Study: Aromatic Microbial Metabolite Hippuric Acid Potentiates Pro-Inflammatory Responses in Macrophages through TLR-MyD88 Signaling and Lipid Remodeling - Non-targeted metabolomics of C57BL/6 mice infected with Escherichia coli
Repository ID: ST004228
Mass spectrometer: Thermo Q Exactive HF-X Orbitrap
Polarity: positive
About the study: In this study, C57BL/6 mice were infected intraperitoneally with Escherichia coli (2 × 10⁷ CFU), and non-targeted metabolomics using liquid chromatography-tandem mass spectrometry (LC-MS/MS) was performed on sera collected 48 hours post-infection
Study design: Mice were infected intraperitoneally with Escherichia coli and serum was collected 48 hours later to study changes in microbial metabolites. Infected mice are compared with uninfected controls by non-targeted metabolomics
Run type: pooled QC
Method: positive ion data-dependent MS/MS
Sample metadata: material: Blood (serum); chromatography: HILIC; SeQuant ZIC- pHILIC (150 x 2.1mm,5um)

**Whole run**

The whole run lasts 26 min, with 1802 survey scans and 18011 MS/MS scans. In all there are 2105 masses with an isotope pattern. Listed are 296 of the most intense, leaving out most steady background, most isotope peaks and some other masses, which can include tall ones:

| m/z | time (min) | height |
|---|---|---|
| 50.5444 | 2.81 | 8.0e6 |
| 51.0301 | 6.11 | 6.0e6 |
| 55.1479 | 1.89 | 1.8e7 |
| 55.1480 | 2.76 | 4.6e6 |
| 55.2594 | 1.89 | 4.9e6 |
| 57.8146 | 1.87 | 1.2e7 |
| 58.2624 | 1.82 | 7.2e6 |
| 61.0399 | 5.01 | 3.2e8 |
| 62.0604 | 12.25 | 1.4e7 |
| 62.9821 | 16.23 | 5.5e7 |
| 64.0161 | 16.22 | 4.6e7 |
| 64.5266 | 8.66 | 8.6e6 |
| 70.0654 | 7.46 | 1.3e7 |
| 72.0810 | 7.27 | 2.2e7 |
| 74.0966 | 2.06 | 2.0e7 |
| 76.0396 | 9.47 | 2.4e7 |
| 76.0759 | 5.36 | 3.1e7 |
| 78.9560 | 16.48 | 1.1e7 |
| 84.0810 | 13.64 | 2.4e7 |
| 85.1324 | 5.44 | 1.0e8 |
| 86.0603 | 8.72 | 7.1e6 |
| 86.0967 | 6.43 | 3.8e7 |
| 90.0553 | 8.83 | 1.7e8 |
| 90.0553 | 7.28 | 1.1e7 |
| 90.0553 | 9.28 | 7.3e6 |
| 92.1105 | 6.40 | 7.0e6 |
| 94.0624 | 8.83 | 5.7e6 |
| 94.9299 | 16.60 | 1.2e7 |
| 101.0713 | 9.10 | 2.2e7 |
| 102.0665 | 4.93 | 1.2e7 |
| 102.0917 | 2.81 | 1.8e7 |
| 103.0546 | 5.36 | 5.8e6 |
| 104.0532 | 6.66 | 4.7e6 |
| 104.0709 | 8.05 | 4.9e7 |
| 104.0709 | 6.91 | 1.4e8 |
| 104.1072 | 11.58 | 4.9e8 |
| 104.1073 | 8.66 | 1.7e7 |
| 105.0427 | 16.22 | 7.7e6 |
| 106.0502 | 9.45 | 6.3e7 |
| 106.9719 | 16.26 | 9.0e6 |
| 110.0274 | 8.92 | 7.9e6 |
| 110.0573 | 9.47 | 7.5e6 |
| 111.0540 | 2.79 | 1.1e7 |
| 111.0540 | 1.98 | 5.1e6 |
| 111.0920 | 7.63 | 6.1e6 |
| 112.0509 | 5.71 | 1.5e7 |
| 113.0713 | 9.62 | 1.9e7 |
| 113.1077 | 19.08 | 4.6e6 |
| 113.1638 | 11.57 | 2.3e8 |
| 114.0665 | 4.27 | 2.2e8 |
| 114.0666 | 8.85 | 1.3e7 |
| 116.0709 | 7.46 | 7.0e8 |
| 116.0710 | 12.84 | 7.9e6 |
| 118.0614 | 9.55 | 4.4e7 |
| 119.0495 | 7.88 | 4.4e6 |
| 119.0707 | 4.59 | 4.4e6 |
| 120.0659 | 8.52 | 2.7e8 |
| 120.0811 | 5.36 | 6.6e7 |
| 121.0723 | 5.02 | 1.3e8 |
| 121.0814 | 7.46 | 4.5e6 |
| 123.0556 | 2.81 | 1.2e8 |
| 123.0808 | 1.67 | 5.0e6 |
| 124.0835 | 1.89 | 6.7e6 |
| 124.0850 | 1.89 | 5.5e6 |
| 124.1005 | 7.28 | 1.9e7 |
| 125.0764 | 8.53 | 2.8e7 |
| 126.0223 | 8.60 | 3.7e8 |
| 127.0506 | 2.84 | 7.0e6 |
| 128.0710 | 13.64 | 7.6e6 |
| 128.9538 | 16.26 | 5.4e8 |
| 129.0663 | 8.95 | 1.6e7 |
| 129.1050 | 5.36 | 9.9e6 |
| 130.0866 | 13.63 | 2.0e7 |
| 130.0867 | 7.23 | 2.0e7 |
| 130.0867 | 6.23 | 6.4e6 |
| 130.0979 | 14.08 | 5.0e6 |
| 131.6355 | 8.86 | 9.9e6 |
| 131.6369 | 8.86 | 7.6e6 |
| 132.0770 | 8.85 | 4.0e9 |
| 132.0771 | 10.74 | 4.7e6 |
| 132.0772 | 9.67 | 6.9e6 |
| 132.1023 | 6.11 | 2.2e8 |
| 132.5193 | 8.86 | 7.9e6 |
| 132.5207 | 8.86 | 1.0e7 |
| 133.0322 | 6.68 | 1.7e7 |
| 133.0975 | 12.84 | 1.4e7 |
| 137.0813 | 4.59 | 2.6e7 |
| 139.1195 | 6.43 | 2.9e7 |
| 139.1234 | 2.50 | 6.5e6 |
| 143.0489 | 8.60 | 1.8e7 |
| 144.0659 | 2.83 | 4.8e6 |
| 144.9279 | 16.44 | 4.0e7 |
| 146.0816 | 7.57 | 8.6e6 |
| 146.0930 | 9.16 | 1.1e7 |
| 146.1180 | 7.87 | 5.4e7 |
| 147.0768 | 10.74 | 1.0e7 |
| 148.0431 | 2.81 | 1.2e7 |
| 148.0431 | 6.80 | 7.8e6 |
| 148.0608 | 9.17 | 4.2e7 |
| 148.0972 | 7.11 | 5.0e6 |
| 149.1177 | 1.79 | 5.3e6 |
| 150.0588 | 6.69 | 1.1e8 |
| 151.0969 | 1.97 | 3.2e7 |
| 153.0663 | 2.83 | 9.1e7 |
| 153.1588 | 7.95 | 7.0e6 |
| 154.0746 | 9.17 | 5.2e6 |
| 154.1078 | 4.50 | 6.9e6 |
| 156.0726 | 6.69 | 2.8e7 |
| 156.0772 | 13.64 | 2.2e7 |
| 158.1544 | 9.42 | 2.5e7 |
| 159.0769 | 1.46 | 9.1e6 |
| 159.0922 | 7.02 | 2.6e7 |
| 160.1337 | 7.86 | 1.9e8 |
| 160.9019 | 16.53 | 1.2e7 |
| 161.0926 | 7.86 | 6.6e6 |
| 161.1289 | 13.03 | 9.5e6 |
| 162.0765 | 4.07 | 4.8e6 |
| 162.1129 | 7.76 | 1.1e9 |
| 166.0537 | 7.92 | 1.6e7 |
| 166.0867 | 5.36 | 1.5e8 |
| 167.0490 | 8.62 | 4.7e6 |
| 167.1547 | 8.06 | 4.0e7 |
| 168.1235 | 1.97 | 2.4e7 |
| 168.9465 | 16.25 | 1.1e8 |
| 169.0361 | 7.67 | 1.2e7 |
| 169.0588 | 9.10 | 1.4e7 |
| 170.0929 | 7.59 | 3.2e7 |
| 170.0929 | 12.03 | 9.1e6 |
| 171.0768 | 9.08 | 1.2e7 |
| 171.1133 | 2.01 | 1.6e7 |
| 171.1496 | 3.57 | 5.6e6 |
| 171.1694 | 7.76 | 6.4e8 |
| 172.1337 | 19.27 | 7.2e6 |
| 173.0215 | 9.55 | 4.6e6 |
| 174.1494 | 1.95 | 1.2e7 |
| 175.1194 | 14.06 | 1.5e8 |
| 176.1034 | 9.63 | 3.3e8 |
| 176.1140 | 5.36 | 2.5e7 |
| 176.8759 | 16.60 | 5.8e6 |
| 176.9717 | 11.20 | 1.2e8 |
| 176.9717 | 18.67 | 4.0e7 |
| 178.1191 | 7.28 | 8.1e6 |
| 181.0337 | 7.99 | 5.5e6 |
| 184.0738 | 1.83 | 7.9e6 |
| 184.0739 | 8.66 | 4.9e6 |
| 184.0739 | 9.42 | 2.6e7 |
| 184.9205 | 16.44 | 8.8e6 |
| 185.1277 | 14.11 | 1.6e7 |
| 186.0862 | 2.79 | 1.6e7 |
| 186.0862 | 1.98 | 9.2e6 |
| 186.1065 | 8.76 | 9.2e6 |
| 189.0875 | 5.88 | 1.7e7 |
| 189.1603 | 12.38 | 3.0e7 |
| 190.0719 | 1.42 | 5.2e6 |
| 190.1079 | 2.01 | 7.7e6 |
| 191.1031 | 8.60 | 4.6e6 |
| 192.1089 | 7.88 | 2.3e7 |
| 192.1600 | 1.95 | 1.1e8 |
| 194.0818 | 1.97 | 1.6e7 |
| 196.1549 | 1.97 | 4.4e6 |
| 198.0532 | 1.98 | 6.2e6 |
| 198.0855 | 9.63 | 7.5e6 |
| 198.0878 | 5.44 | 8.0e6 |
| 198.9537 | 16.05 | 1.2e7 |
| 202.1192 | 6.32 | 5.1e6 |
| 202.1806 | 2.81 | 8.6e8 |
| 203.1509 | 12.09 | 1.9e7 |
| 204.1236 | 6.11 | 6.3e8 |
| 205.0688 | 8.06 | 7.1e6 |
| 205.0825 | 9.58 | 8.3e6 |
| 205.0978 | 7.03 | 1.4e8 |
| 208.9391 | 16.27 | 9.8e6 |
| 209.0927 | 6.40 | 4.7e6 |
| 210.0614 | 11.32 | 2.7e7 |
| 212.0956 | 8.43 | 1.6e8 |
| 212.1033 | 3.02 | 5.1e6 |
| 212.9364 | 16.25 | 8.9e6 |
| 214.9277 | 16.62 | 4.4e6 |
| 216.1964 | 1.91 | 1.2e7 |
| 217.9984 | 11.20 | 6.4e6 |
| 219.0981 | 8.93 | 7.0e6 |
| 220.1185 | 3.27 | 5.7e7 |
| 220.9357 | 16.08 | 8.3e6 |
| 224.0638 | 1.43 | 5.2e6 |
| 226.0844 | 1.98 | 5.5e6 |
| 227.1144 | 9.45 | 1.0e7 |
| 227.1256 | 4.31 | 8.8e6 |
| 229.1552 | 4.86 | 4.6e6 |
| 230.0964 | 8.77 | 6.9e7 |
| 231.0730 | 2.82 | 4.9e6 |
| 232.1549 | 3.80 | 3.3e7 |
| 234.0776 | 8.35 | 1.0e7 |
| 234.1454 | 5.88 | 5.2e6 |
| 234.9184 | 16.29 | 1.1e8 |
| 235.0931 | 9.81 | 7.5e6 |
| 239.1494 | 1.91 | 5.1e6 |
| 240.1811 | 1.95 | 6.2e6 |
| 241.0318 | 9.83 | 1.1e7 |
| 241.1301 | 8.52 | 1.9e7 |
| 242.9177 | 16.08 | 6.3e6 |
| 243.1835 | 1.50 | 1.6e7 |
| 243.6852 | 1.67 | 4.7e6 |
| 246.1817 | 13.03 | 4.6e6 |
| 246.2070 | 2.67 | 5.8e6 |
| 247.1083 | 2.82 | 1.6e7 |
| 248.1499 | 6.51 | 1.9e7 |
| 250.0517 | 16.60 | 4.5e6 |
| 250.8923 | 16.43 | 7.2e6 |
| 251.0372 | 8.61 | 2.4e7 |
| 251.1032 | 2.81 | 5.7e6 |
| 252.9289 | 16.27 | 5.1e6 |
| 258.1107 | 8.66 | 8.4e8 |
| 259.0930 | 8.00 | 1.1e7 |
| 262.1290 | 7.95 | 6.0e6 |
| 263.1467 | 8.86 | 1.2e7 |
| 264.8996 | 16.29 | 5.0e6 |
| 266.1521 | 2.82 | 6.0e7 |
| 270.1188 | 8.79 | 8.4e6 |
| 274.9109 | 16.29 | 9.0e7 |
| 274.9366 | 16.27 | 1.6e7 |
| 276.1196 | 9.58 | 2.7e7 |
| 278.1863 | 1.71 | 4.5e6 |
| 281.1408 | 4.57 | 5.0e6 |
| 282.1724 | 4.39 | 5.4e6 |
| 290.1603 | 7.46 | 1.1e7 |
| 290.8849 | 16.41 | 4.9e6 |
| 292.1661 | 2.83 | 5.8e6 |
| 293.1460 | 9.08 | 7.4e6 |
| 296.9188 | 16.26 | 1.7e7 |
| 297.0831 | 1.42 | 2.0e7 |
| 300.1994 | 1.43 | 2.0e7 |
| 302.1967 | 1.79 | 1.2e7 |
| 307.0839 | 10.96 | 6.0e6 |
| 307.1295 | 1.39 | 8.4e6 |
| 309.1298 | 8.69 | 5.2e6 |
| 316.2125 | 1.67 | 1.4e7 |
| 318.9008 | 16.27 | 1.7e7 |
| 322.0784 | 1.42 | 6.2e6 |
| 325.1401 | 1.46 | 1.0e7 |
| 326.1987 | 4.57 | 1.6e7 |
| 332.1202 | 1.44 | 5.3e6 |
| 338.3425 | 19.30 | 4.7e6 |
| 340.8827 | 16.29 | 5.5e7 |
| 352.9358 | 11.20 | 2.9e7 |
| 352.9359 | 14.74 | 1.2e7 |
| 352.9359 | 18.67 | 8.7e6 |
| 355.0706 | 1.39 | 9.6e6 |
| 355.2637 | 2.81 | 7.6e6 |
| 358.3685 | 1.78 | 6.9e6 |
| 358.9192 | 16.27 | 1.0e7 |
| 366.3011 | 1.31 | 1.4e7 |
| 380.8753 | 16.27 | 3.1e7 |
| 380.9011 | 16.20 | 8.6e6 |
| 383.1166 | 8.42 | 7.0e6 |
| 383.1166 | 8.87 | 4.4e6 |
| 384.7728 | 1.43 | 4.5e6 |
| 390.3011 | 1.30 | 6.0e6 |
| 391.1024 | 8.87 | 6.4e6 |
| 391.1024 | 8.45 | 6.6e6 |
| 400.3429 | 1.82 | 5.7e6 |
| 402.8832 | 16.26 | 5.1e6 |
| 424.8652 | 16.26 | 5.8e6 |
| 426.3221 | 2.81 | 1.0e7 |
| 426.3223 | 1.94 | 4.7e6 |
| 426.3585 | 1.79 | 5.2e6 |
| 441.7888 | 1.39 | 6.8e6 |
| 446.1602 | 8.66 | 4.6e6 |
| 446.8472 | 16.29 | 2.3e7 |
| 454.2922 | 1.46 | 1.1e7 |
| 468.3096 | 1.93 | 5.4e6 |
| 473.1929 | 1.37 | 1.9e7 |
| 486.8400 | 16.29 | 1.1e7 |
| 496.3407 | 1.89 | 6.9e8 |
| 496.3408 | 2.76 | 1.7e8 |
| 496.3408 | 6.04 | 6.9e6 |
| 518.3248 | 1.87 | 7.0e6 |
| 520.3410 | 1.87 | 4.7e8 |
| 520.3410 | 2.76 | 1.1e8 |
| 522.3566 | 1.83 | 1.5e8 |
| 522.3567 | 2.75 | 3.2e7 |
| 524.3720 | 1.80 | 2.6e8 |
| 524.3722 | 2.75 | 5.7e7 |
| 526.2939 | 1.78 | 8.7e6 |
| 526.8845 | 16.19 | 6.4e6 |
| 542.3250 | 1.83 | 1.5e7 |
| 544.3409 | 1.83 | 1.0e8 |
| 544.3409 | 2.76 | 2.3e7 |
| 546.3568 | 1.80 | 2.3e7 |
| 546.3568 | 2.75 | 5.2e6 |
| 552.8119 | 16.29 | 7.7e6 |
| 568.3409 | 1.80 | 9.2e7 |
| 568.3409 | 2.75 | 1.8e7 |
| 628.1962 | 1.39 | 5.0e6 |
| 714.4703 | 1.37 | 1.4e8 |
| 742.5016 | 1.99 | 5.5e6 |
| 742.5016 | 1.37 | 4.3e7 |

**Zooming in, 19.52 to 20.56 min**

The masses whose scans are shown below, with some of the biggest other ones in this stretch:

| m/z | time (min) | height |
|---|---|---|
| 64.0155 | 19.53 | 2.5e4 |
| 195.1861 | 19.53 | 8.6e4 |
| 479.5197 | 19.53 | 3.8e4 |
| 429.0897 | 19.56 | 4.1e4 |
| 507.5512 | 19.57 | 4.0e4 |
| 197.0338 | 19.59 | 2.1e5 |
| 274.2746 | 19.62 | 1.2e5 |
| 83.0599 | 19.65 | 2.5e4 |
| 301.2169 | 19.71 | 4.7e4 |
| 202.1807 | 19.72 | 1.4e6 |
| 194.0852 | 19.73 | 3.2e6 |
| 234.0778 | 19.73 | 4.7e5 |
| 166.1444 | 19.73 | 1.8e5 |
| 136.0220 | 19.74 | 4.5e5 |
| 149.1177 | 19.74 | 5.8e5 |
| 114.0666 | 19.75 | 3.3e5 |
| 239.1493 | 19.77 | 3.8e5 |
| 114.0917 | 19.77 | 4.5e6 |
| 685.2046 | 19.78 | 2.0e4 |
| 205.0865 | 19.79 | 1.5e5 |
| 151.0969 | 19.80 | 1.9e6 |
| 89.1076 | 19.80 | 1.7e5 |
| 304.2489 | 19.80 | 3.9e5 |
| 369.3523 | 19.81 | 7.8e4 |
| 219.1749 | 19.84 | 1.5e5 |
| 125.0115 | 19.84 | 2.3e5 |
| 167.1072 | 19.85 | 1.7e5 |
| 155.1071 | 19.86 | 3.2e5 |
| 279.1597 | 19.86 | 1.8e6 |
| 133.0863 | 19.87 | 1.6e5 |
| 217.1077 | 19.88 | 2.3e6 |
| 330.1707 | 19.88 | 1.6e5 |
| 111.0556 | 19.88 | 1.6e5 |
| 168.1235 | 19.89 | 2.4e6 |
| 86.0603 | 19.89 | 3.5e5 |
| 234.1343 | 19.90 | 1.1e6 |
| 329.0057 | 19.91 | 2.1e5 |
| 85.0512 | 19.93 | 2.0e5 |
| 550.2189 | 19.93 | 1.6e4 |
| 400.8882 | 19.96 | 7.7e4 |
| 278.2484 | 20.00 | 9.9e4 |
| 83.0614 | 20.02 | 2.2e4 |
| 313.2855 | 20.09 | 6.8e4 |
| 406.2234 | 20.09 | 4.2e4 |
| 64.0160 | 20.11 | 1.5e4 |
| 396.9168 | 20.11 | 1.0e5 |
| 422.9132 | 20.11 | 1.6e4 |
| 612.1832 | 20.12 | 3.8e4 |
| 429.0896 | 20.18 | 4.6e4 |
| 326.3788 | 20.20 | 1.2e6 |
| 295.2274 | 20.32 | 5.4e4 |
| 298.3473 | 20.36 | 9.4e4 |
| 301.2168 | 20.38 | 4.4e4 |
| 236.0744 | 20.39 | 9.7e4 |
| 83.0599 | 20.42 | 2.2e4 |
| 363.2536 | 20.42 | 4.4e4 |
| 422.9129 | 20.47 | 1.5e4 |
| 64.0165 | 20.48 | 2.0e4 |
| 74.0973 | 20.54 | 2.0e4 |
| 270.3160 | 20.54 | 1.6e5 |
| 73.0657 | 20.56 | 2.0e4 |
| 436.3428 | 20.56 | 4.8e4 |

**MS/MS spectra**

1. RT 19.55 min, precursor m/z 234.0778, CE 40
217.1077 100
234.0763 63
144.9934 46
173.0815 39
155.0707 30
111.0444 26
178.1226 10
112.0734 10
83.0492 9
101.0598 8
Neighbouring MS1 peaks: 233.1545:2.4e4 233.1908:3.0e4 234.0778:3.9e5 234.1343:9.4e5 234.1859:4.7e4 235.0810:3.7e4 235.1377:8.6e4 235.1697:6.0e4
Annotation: Tentative composition C7H17NNaO4S+. The spectrum may be mixed.

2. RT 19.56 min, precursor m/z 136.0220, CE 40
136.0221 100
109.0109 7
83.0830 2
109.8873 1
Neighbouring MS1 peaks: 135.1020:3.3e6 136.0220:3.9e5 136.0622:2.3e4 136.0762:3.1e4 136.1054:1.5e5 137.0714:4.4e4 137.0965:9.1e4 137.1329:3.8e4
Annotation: Tentative composition C7H6NS+.
Assigned peaks:
- 109.0109 = C6H5S+
- 136.0221 = C7H6NS+ (precursor)

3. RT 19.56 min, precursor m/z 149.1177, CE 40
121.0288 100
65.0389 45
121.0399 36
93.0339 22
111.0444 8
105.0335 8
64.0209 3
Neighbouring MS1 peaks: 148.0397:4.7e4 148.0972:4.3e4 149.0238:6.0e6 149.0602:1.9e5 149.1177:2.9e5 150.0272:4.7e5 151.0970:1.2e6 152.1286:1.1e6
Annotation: Tentative composition C7H17O3+. The spectrum may be mixed.

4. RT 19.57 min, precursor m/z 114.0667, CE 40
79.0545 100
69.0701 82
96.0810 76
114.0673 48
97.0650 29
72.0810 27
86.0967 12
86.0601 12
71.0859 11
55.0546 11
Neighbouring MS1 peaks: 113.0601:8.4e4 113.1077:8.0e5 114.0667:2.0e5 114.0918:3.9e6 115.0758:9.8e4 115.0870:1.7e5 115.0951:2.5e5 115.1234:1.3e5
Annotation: Composition C4H8N3O+; not identified further. A better scan would help confirm this. The spectrum may be mixed.

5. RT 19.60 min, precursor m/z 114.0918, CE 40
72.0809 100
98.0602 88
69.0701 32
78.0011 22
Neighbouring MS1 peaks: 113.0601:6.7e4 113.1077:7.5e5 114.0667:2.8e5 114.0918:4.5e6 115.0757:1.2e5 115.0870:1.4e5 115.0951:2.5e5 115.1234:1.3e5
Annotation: Composition C6H12NO+; not identified further.
Chance of each structure:
- 1-(2,3-dimethylaziridin-1-yl)ethanone, CC(=O)N1C(C)C1C as [M+H]+ (0.25)
- Norleucine, CCCCC(N)C(=O)O as [M+H-H2O]+ (0.07)
- 1-(2,2-dimethylaziridin-1-yl)ethanone, CC(=O)N1CC1(C)C as [M+H]+ (0.04)
- not listed (0.64)
Assigned peaks:
- 69.0701 = C5H9+
- 72.0809 = C4H10N+
- 98.0602 = C5H8NO+

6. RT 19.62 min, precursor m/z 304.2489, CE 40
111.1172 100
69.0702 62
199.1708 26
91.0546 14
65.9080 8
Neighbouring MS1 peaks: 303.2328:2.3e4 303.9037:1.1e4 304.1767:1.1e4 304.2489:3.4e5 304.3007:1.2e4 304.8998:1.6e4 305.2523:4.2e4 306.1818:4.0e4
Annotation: [M+NH4]+ of C16H30O4; probably 2,2,4-Trimethyl-1,3-pentadienol diisobutyrate, CC(C)C(=O)OCC(C)(C)C(OC(=O)C(C)C)C(C)C or a near isomer. Likely class: Carboxylic acids and derivatives.
Chance of each structure for C16H30O4 [M+NH4]+:
- 2,2,4-Trimethyl-1,3-pentadienol diisobutyrate, CC(C)C(=O)OCC(C)(C)C(OC(=O)C(C)C)C(C)C (0.45)
- not listed (0.55)
Assigned peaks:
- 69.0702 = C5H9+
- 91.0546 = C7H7+
- 111.1172 = C8H15+
- 199.1708 = C12H23O2+

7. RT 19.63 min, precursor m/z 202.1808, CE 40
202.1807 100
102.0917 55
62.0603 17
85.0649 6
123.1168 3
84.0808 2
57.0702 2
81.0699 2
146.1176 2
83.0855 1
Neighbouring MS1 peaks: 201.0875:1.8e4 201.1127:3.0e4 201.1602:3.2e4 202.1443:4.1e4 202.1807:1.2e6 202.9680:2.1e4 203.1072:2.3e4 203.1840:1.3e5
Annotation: 4-Hydroxy-1-(2-hydroxyethyl)-2,2,6,6-tetramethylpiperidine, C11H23NO2, [M+H]+, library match (level 2). SMILES CC1(C)CC(O)CC(C)(C)N1CCO.
Assigned peaks:
- 62.0603 = C2H8NO+
- 81.0699 = C6H9+
- 83.0855 = C6H11+
- 84.0808 = C5H10N+ tetrahydropyridinium (piperidine type)
- 85.0649 = C5H9O+
- 102.0917 = C5H12NO+
- 123.1168 = C9H15+
- 146.1176 = C7H16NO2+
- 202.1807 = C11H24NO2+ (precursor)

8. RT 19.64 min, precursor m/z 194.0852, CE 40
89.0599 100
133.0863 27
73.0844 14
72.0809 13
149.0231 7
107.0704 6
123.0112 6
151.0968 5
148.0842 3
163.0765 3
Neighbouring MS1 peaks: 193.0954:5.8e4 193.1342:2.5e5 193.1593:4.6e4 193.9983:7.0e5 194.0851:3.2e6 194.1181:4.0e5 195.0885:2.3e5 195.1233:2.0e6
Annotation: Tentative composition C7H16NO3S+.
Assigned peaks:
- 72.0809 = C4H10N+
- 89.0599 = C4H9O2+
- 107.0704 = C4H11O3+
- 123.0112 = C3H7O3S+
- 133.0863 = C6H13O3+

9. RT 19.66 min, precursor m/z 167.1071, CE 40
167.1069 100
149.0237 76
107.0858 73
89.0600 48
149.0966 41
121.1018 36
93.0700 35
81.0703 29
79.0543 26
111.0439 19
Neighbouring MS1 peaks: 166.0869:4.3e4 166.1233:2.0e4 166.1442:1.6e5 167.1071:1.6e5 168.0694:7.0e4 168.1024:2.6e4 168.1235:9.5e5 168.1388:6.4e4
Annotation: Likely formula C10H14O2 ([M+H]+, ion C10H15O2+).
Assigned peaks:
- 79.0543 = C6H7+
- 81.0703 = C6H9+
- 93.0700 = C7H9+
- 107.0858 = C8H11+
- 111.0439 = C6H7O2+
- 121.1018 = C9H13+
- 149.0966 = C10H13O+
- 167.1069 = C10H15O2+ (precursor)

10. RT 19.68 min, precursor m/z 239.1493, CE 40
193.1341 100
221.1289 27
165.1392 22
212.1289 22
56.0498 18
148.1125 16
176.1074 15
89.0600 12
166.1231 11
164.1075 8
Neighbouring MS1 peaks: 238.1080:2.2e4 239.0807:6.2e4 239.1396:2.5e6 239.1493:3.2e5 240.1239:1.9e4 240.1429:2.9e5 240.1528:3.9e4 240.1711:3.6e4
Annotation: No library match. Formula: undetermined. Small ions: 166.1231 C10H16NO+, 165.1392 C10H17N2+, 164.1075 C10H14NO+, 89.0600 C4H9O2+, 56.0498 C3H6N+. The spectrum may be mixed.

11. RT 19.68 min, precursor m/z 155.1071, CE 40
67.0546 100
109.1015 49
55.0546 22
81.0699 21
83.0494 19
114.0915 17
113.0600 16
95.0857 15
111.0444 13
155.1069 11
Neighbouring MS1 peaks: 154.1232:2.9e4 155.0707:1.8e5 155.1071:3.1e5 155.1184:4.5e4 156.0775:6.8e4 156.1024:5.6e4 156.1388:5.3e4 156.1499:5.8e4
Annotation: Likely formula C9H14O2 ([M+H]+, ion C9H15O2+).
Assigned peaks:
- 55.0546 = C4H7+
- 67.0546 = C5H7+
- 81.0699 = C6H9+
- 83.0494 = C5H7O+
- 95.0857 = C7H11+
- 109.1015 = C8H13+
- 111.0444 = C6H7O2+
- 113.0600 = C6H9O2+
- 155.1069 = C9H15O2+ (precursor)

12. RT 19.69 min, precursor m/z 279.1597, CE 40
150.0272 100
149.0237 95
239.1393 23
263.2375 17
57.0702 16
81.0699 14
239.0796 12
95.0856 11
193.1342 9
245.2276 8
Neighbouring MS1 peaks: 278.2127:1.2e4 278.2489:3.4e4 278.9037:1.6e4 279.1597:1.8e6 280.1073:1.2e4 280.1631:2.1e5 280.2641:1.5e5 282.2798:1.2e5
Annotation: Composition C16H23O4+; not identified further. Some main peaks are unassigned, so the spectrum may be mixed.

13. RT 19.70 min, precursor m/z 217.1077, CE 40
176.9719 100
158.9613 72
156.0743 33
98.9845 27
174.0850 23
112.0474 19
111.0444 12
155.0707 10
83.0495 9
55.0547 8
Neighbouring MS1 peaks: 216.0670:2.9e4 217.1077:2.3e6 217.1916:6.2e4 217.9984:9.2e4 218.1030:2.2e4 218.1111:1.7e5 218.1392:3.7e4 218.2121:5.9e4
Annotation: Composition C10H17O5+; not identified further. This ion alone may not settle the call. Some main peaks are unassigned, so the spectrum may be mixed.

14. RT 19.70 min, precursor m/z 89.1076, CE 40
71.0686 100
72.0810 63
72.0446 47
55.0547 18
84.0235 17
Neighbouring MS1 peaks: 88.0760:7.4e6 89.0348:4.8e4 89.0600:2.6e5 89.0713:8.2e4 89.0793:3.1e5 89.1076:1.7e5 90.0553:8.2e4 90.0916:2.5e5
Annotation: Likely formula C4H12N2 ([M+H]+, ion C4H13N2+). The spectrum may be mixed.

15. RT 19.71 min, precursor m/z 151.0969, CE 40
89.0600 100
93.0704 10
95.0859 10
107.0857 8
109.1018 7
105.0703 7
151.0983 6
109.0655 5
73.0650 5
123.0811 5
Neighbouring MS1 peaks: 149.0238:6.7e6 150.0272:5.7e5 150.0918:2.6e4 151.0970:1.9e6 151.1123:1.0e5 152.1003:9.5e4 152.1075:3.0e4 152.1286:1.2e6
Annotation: [M+H]+ of C6H14O4; a weak lead is Triethylene glycol, OCCOCCOCCO or something close to it. Likely class: Organooxygen compounds.
Chance of each structure for C6H14O4 [M+H]+:
- Triethylene glycol, OCCOCCOCCO (0.46)
- not listed (0.54)
Assigned peaks:
- 73.0650 = C4H9O+
- 89.0600 = C4H9O2+
- 151.0983 = C6H15O4+ (precursor)

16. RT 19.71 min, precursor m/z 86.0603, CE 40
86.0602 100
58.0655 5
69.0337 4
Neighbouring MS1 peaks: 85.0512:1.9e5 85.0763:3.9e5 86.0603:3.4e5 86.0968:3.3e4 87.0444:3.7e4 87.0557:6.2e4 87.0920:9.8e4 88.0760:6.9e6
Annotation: Likely formula C4H7NO ([M+H]+, ion C4H8NO+).
Chance of each structure for C4H7NO [M+H]+:
- Methacrylamide, C=C(C)C(N)=O (0.16)
- 2-methyl-2H-oxet-3-amine, CC1OC=C1N (0.10)
- 3-aminobut-3-en-2-one, C=C(N)C(C)=O (0.06)
- 2H-oxet-3-ylmethanamine, NCC1=COC1 (0.05)
- 2-(aminomethyl)prop-2-enal, C=C(C=O)CN (0.05)
- not listed (0.58)
Assigned peaks:
- 58.0655 = C3H8N+
- 69.0337 = C4H5O+
- 86.0602 = C4H8NO+ (precursor)

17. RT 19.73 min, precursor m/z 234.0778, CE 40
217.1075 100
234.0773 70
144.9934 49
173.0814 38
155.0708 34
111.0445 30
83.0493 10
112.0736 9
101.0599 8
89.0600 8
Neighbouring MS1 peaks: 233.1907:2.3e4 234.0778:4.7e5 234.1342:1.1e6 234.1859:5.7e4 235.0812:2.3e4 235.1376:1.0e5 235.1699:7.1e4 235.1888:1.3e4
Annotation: Tentative composition C7H17NNaO4S+. The spectrum may be mixed.

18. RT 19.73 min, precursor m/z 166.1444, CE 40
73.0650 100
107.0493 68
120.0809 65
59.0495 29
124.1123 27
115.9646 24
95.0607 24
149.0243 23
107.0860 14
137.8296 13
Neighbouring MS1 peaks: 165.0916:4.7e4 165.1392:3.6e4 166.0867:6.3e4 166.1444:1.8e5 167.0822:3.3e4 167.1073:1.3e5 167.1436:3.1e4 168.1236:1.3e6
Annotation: Likely formula C7H16O3 ([M+NH4]+, ion C7H20NO3+). Some main peaks are unassigned, so the spectrum may be mixed.

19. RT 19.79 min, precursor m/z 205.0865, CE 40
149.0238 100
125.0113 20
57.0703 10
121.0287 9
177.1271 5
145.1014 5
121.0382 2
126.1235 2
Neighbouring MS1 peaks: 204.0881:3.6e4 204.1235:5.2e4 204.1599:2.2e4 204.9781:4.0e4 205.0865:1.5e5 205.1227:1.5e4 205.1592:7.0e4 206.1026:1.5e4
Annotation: Likely formula C12H12O3 ([M+H]+, ion C12H13O3+). The spectrum may be mixed.
Chance of each structure for C12H14O4 [M+H-H2O]+:
- Monobutyl phthalate, CCCCOC(=O)c1ccccc1C(=O)O (0.19)
- not listed (0.81)
Assigned peaks:
- 57.0703 = C4H9+
- 121.0287 = C7H5O2+
- 149.0238 = C8H5O3+

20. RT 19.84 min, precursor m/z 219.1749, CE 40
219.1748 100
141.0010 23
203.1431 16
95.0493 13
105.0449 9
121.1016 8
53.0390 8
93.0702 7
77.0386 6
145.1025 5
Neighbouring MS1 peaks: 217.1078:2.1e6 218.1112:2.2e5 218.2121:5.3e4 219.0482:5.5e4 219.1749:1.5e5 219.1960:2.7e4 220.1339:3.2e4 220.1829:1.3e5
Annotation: Composition C15H23O+; not identified further.
Assigned peaks:
- 53.0390 = C4H5+
- 77.0386 = C6H5+
- 93.0702 = C7H9+
- 95.0493 = C6H7O+
- 121.1016 = C9H13+
- 145.1025 = C11H13+
- 203.1431 = C14H19O+
- 219.1748 = C15H23O+ (precursor)

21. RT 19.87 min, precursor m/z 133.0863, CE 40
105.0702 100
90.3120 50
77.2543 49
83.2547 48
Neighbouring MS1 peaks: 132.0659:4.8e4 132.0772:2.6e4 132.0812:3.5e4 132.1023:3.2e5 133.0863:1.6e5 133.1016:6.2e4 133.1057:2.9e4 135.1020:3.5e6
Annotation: Composition C6H13O3+; not identified further. This ion alone may not settle the call.

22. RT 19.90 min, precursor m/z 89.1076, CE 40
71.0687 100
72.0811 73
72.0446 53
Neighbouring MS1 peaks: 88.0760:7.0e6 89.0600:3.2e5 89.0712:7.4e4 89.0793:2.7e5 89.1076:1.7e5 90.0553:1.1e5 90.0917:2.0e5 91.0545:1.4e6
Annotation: Tentative composition C4H13N2+. The spectrum may be mixed.

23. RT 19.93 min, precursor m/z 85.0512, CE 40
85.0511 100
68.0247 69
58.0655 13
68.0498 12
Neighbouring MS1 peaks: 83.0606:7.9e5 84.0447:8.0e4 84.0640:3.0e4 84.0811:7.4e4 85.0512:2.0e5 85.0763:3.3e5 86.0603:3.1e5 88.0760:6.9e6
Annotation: Likely formula C2H4N4 ([M+H]+, ion C2H5N4+).
Chance of each structure for C2H4N4 [M+H]+:
- Cyanoguanidine, N#CNC(=N)N (0.16)
- Amitrole, Nc1ncn[nH]1 (0.04)
- not listed (0.80)

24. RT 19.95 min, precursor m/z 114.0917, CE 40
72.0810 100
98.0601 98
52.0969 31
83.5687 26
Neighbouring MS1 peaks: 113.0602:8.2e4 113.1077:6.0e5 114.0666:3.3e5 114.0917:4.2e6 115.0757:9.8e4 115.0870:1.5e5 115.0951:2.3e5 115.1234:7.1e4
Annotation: Likely formula C6H11NO ([M+H]+, ion C6H12NO+). A better scan would help confirm this.
Chance of each structure:
- Caprolactam, OC1=NCCCCC1 as [M+H]+ (0.35)
- beta-Homovaline, CC(C)C(N)CC(=O)O as [M+H-H2O]+ (0.06)
- not listed (0.59)
Assigned peaks:
- 72.0810 = C4H10N+
- 98.0601 = C5H8NO+

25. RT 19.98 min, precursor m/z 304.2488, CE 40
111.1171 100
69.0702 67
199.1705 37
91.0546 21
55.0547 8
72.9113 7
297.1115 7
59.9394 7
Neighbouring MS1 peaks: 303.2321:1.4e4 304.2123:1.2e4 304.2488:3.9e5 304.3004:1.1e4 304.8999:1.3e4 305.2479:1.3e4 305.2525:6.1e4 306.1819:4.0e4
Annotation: [M+NH4]+ of C16H30O4; probably 2,2,4-Trimethyl-1,3-pentadienol diisobutyrate, CC(C)C(=O)OCC(C)(C)C(OC(=O)C(C)C)C(C)C or a near isomer. Likely class: Carboxylic acids and derivatives.
Chance of each structure for C16H30O4 [M+NH4]+:
- 2,2,4-Trimethyl-1,3-pentadienol diisobutyrate, CC(C)C(=O)OCC(C)(C)C(OC(=O)C(C)C)C(C)C (0.44)
- not listed (0.56)
Assigned peaks:
- 55.0547 = C4H7+
- 69.0702 = C5H9+
- 91.0546 = C7H7+
- 111.1171 = C8H15+
- 199.1705 = C12H23O2+

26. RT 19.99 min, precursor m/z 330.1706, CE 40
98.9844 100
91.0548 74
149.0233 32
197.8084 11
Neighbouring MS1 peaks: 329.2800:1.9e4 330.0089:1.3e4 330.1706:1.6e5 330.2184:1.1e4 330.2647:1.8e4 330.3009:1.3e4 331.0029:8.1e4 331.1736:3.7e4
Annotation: Tentative composition C19H24NO4+. Some main peaks are unassigned, so the spectrum may be mixed.

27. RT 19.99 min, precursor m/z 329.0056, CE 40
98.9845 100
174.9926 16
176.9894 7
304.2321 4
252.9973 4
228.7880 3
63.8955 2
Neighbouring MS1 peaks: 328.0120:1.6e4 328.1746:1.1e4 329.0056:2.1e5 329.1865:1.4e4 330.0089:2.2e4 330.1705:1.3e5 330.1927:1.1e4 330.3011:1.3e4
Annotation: Tentative composition C9H19Cl3O4P+. Likely class: Organic phosphoric acids and derivatives. What was isolated is the M+2 isotope of that ion.

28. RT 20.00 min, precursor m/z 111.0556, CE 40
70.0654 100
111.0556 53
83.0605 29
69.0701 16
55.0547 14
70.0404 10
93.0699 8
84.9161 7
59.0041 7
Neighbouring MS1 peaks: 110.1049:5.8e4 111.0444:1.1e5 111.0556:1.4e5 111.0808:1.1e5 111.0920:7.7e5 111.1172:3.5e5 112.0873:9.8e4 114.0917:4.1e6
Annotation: Likely formula C5H6N2O ([M+H]+, ion C5H7N2O+). The spectrum may be mixed.

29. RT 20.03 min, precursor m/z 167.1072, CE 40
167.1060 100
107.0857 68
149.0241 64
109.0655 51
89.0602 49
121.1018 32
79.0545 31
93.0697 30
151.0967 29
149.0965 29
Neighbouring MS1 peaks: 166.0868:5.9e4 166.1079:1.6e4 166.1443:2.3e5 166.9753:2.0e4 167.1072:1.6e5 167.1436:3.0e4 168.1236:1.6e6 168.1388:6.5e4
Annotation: Likely formula C10H14O2 ([M+H]+, ion C10H15O2+).
Assigned peaks:
- 79.0545 = C6H7+
- 93.0697 = C7H9+
- 107.0857 = C8H11+
- 109.0655 = C7H9O+
- 121.1018 = C9H13+
- 149.0965 = C10H13O+
- 167.1060 = C10H15O2+ (precursor)

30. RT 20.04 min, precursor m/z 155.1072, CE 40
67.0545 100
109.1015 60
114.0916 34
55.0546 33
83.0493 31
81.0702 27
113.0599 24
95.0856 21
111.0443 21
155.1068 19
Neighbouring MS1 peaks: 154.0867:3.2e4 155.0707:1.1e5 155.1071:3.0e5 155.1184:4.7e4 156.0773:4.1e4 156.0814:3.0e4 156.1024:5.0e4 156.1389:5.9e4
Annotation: Likely formula C9H14O2 ([M+H]+, ion C9H15O2+).
Assigned peaks:
- 55.0546 = C4H7+
- 67.0545 = C5H7+
- 81.0702 = C6H9+
- 83.0493 = C5H7O+
- 95.0856 = C7H11+
- 109.1015 = C8H13+
- 111.0443 = C6H7O2+
- 113.0599 = C6H9O2+
- 155.1068 = C9H15O2+ (precursor)

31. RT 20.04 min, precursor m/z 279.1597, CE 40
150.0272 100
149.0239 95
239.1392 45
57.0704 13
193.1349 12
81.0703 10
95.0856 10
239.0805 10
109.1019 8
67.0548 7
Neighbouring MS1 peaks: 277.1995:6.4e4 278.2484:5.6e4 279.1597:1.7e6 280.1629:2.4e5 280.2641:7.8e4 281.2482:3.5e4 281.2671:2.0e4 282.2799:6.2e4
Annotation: Composition C16H23O4+; not identified further. Some main peaks are unassigned, so the spectrum may be mixed.

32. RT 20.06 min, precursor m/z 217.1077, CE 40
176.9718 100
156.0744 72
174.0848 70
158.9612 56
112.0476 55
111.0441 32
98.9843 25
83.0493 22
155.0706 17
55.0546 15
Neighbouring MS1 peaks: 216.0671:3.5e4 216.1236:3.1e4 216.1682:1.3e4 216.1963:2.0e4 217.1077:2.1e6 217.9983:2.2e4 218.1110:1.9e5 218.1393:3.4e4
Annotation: Composition C10H17O5+; not identified further. This ion alone may not settle the call. Some main peaks are unassigned, so the spectrum may be mixed.

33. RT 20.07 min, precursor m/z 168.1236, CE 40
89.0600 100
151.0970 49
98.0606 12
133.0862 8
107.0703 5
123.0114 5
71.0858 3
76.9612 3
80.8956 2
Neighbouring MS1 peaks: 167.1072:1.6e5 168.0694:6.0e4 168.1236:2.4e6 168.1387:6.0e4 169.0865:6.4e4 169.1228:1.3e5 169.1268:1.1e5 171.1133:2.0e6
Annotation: [M+NH4]+ of C6H14O4; a weak lead is Triethylene glycol, OCCOCCOCCO or something close to it.
Chance of each structure for C6H14O4 [M+NH4]+:
- Triethylene glycol, OCCOCCOCCO (0.49)
- not listed (0.51)
Assigned peaks:
- 89.0600 = C4H9O2+
- 107.0703 = C4H11O3+
- 133.0862 = C6H13O3+
- 151.0970 = C6H15O4+

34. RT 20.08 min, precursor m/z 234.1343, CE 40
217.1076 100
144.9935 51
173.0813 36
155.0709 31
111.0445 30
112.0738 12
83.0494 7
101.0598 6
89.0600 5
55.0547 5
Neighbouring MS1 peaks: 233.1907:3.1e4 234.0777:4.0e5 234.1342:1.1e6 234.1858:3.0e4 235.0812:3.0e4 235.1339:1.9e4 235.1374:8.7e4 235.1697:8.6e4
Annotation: [M+NH4]+ of C10H16O5; probably Lactone G (AA-DEG), O=C1CCCCC(=O)OCCOCCO1 or a near isomer.
Chance of each structure for C10H16O5 [M+NH4]+:
- Lactone G (AA-DEG), O=C1CCCCC(=O)OCCOCCO1 (0.42)
- not listed (0.58)
Assigned peaks:
- 55.0547 = C4H7+
- 83.0494 = C5H7O+
- 89.0600 = C4H9O2+
- 101.0598 = C5H9O2+
- 111.0445 = C6H7O2+
- 155.0709 = C8H11O3+
- 173.0813 = C8H13O4+
- 217.1076 = C10H17O5+

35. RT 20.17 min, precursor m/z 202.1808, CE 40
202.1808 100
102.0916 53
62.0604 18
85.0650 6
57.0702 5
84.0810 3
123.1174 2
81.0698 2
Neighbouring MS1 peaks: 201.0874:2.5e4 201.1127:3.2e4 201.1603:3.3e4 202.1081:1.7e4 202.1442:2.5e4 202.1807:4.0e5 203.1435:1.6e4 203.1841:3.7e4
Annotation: Level 2: 4-Hydroxy-1-(2-hydroxyethyl)-2,2,6,6-tetramethylpiperidine | C11H23NO2 | [M+H]+ | C1(C)(C)CC(O)CC(C)(C)N1CCO.
Assigned peaks:
- 57.0702 = C4H9+
- 62.0604 = C2H8NO+
- 81.0698 = C6H9+
- 84.0810 = C5H10N+ tetrahydropyridinium (piperidine type)
- 85.0650 = C5H9O+
- 102.0916 = C5H12NO+
- 123.1174 = C9H15+
- 202.1808 = C11H24NO2+ (precursor)

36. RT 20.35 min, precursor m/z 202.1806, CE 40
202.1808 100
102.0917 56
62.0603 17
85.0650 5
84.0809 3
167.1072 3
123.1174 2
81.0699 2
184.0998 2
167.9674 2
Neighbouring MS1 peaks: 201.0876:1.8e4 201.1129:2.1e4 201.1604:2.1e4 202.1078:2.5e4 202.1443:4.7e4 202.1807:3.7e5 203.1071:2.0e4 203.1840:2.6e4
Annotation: [M+H]+ of 4-Hydroxy-1-(2-hydroxyethyl)-2,2,6,6-tetramethylpiperidine (C11H23NO2); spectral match. CC1(C)CC(O)CC(C)(C)N1CCO.
Assigned peaks:
- 62.0603 = C2H8NO+
- 81.0699 = C6H9+
- 84.0809 = C5H10N+ tetrahydropyridinium (piperidine type)
- 85.0650 = C5H9O+
- 102.0917 = C5H12NO+
- 123.1174 = C9H15+
- 202.1808 = C11H24NO2+ (precursor)

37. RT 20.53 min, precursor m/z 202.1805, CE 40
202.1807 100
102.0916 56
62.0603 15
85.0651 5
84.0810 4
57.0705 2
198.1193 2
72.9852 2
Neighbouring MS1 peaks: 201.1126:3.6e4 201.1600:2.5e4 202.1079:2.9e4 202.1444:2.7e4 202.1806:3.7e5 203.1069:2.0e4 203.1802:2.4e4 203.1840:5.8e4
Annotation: [M+H]+ of 4-Hydroxy-1-(2-hydroxyethyl)-2,2,6,6-tetramethylpiperidine (C11H23NO2); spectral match. CC1(C)CC(O)CC(C)(C)N1CCO.
Assigned peaks:
- 57.0705 = C4H9+
- 62.0603 = C2H8NO+
- 84.0810 = C5H10N+ tetrahydropyridinium (piperidine type)
- 85.0651 = C5H9O+
- 102.0916 = C5H12NO+
- 202.1807 = C11H24NO2+ (precursor)

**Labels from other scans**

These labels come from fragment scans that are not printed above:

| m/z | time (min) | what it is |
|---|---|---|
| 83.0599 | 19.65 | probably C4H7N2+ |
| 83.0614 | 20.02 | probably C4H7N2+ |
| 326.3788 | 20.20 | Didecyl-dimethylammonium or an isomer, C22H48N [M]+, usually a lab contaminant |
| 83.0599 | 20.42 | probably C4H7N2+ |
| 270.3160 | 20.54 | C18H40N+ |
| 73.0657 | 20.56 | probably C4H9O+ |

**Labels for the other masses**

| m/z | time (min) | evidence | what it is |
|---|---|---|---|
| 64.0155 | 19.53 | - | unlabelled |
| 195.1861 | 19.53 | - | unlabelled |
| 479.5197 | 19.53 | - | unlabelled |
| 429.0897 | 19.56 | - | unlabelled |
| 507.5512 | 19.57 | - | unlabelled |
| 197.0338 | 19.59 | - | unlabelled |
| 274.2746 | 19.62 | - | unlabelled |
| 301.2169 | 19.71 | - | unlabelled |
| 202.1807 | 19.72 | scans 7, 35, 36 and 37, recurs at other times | putatively 4-Hydroxy-1-(2-hydroxyethyl)-2,2,6,6-tetramethylpiperidine, C11H23NO2 [M+H]+, usually a lab contaminant (perhaps background, or a peak's tail) |
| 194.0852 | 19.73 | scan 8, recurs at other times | tentatively C7H16NO3S+ (perhaps background, or a peak's tail) |
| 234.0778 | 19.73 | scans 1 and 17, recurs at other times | tentatively C7H17NNaO4S+ (the spectrum may be mixed) (perhaps background, or a peak's tail) |
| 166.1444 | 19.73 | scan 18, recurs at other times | probably C7H16O3 [M+NH4]+ (the spectrum may be mixed) (perhaps background, or a peak's tail) |
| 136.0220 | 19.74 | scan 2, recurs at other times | tentatively C7H6NS+ (perhaps background, or a peak's tail) |
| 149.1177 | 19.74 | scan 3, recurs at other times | tentatively C7H17O3+ (the spectrum may be mixed) (perhaps background, or a peak's tail) |
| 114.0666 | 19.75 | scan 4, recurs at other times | probably C4H8N3O+ (the spectrum may be mixed) (perhaps background, or a peak's tail) |
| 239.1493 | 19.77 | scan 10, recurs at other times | unlabelled (perhaps background, or a peak's tail) |
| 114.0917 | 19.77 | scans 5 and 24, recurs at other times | probably C6H11NO [M+H]+ (perhaps background, or a peak's tail) |
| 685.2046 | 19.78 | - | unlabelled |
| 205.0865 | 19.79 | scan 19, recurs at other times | probably C12H12O3 [M+H]+ (the spectrum may be mixed) (perhaps background, or a peak's tail) |
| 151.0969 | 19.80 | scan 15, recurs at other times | tentatively Triethylene glycol or an isomer, C6H14O4 [M+H]+, usually a lab contaminant (perhaps background, or a peak's tail) |
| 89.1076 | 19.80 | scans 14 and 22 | probably C4H12N2 [M+H]+ (the spectrum may be mixed) |
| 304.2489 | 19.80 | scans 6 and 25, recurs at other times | likely 2,2,4-Trimethyl-1,3-pentadienol diisobutyrate or an isomer, C16H30O4 [M+NH4]+, usually a lab contaminant (perhaps background, or a peak's tail) |
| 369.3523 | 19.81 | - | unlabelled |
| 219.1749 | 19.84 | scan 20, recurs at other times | C15H23O+ (perhaps background, or a peak's tail) |
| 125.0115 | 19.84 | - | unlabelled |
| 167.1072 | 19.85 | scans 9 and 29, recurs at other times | probably C10H14O2 [M+H]+ (perhaps background, or a peak's tail) |
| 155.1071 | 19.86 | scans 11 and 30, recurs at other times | probably C9H14O2 [M+H]+ (perhaps background, or a peak's tail) |
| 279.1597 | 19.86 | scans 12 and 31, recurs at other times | probably C16H23O4+ (the spectrum may be mixed) (perhaps background, or a peak's tail) |
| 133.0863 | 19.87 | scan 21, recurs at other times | probably C6H13O3+ (perhaps background, or a peak's tail) |
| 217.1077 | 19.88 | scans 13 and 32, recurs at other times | probably C10H17O5+ (the spectrum may be mixed) (perhaps background, or a peak's tail) |
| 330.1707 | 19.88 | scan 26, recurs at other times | tentatively C19H24NO4+ (the spectrum may be mixed) (perhaps background, or a peak's tail) |
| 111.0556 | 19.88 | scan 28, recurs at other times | probably C5H6N2O [M+H]+ (the spectrum may be mixed) (perhaps background, or a peak's tail) |
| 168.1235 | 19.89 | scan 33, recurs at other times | tentatively Triethylene glycol or an isomer, C6H14O4 [M+NH4]+, usually a lab contaminant (perhaps background, or a peak's tail) |
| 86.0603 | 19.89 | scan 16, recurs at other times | probably C4H7NO [M+H]+ (perhaps background, or a peak's tail) |
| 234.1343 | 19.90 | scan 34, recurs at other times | likely Lactone G (AA-DEG) or an isomer, C10H16O5 [M+NH4]+, usually a lab contaminant (perhaps background, or a peak's tail) |
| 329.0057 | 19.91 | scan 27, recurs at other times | perhaps an isotope peak of C9H19Cl3O4P+ (perhaps background, or a peak's tail) |
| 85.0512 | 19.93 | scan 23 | probably C2H4N4 [M+H]+ |
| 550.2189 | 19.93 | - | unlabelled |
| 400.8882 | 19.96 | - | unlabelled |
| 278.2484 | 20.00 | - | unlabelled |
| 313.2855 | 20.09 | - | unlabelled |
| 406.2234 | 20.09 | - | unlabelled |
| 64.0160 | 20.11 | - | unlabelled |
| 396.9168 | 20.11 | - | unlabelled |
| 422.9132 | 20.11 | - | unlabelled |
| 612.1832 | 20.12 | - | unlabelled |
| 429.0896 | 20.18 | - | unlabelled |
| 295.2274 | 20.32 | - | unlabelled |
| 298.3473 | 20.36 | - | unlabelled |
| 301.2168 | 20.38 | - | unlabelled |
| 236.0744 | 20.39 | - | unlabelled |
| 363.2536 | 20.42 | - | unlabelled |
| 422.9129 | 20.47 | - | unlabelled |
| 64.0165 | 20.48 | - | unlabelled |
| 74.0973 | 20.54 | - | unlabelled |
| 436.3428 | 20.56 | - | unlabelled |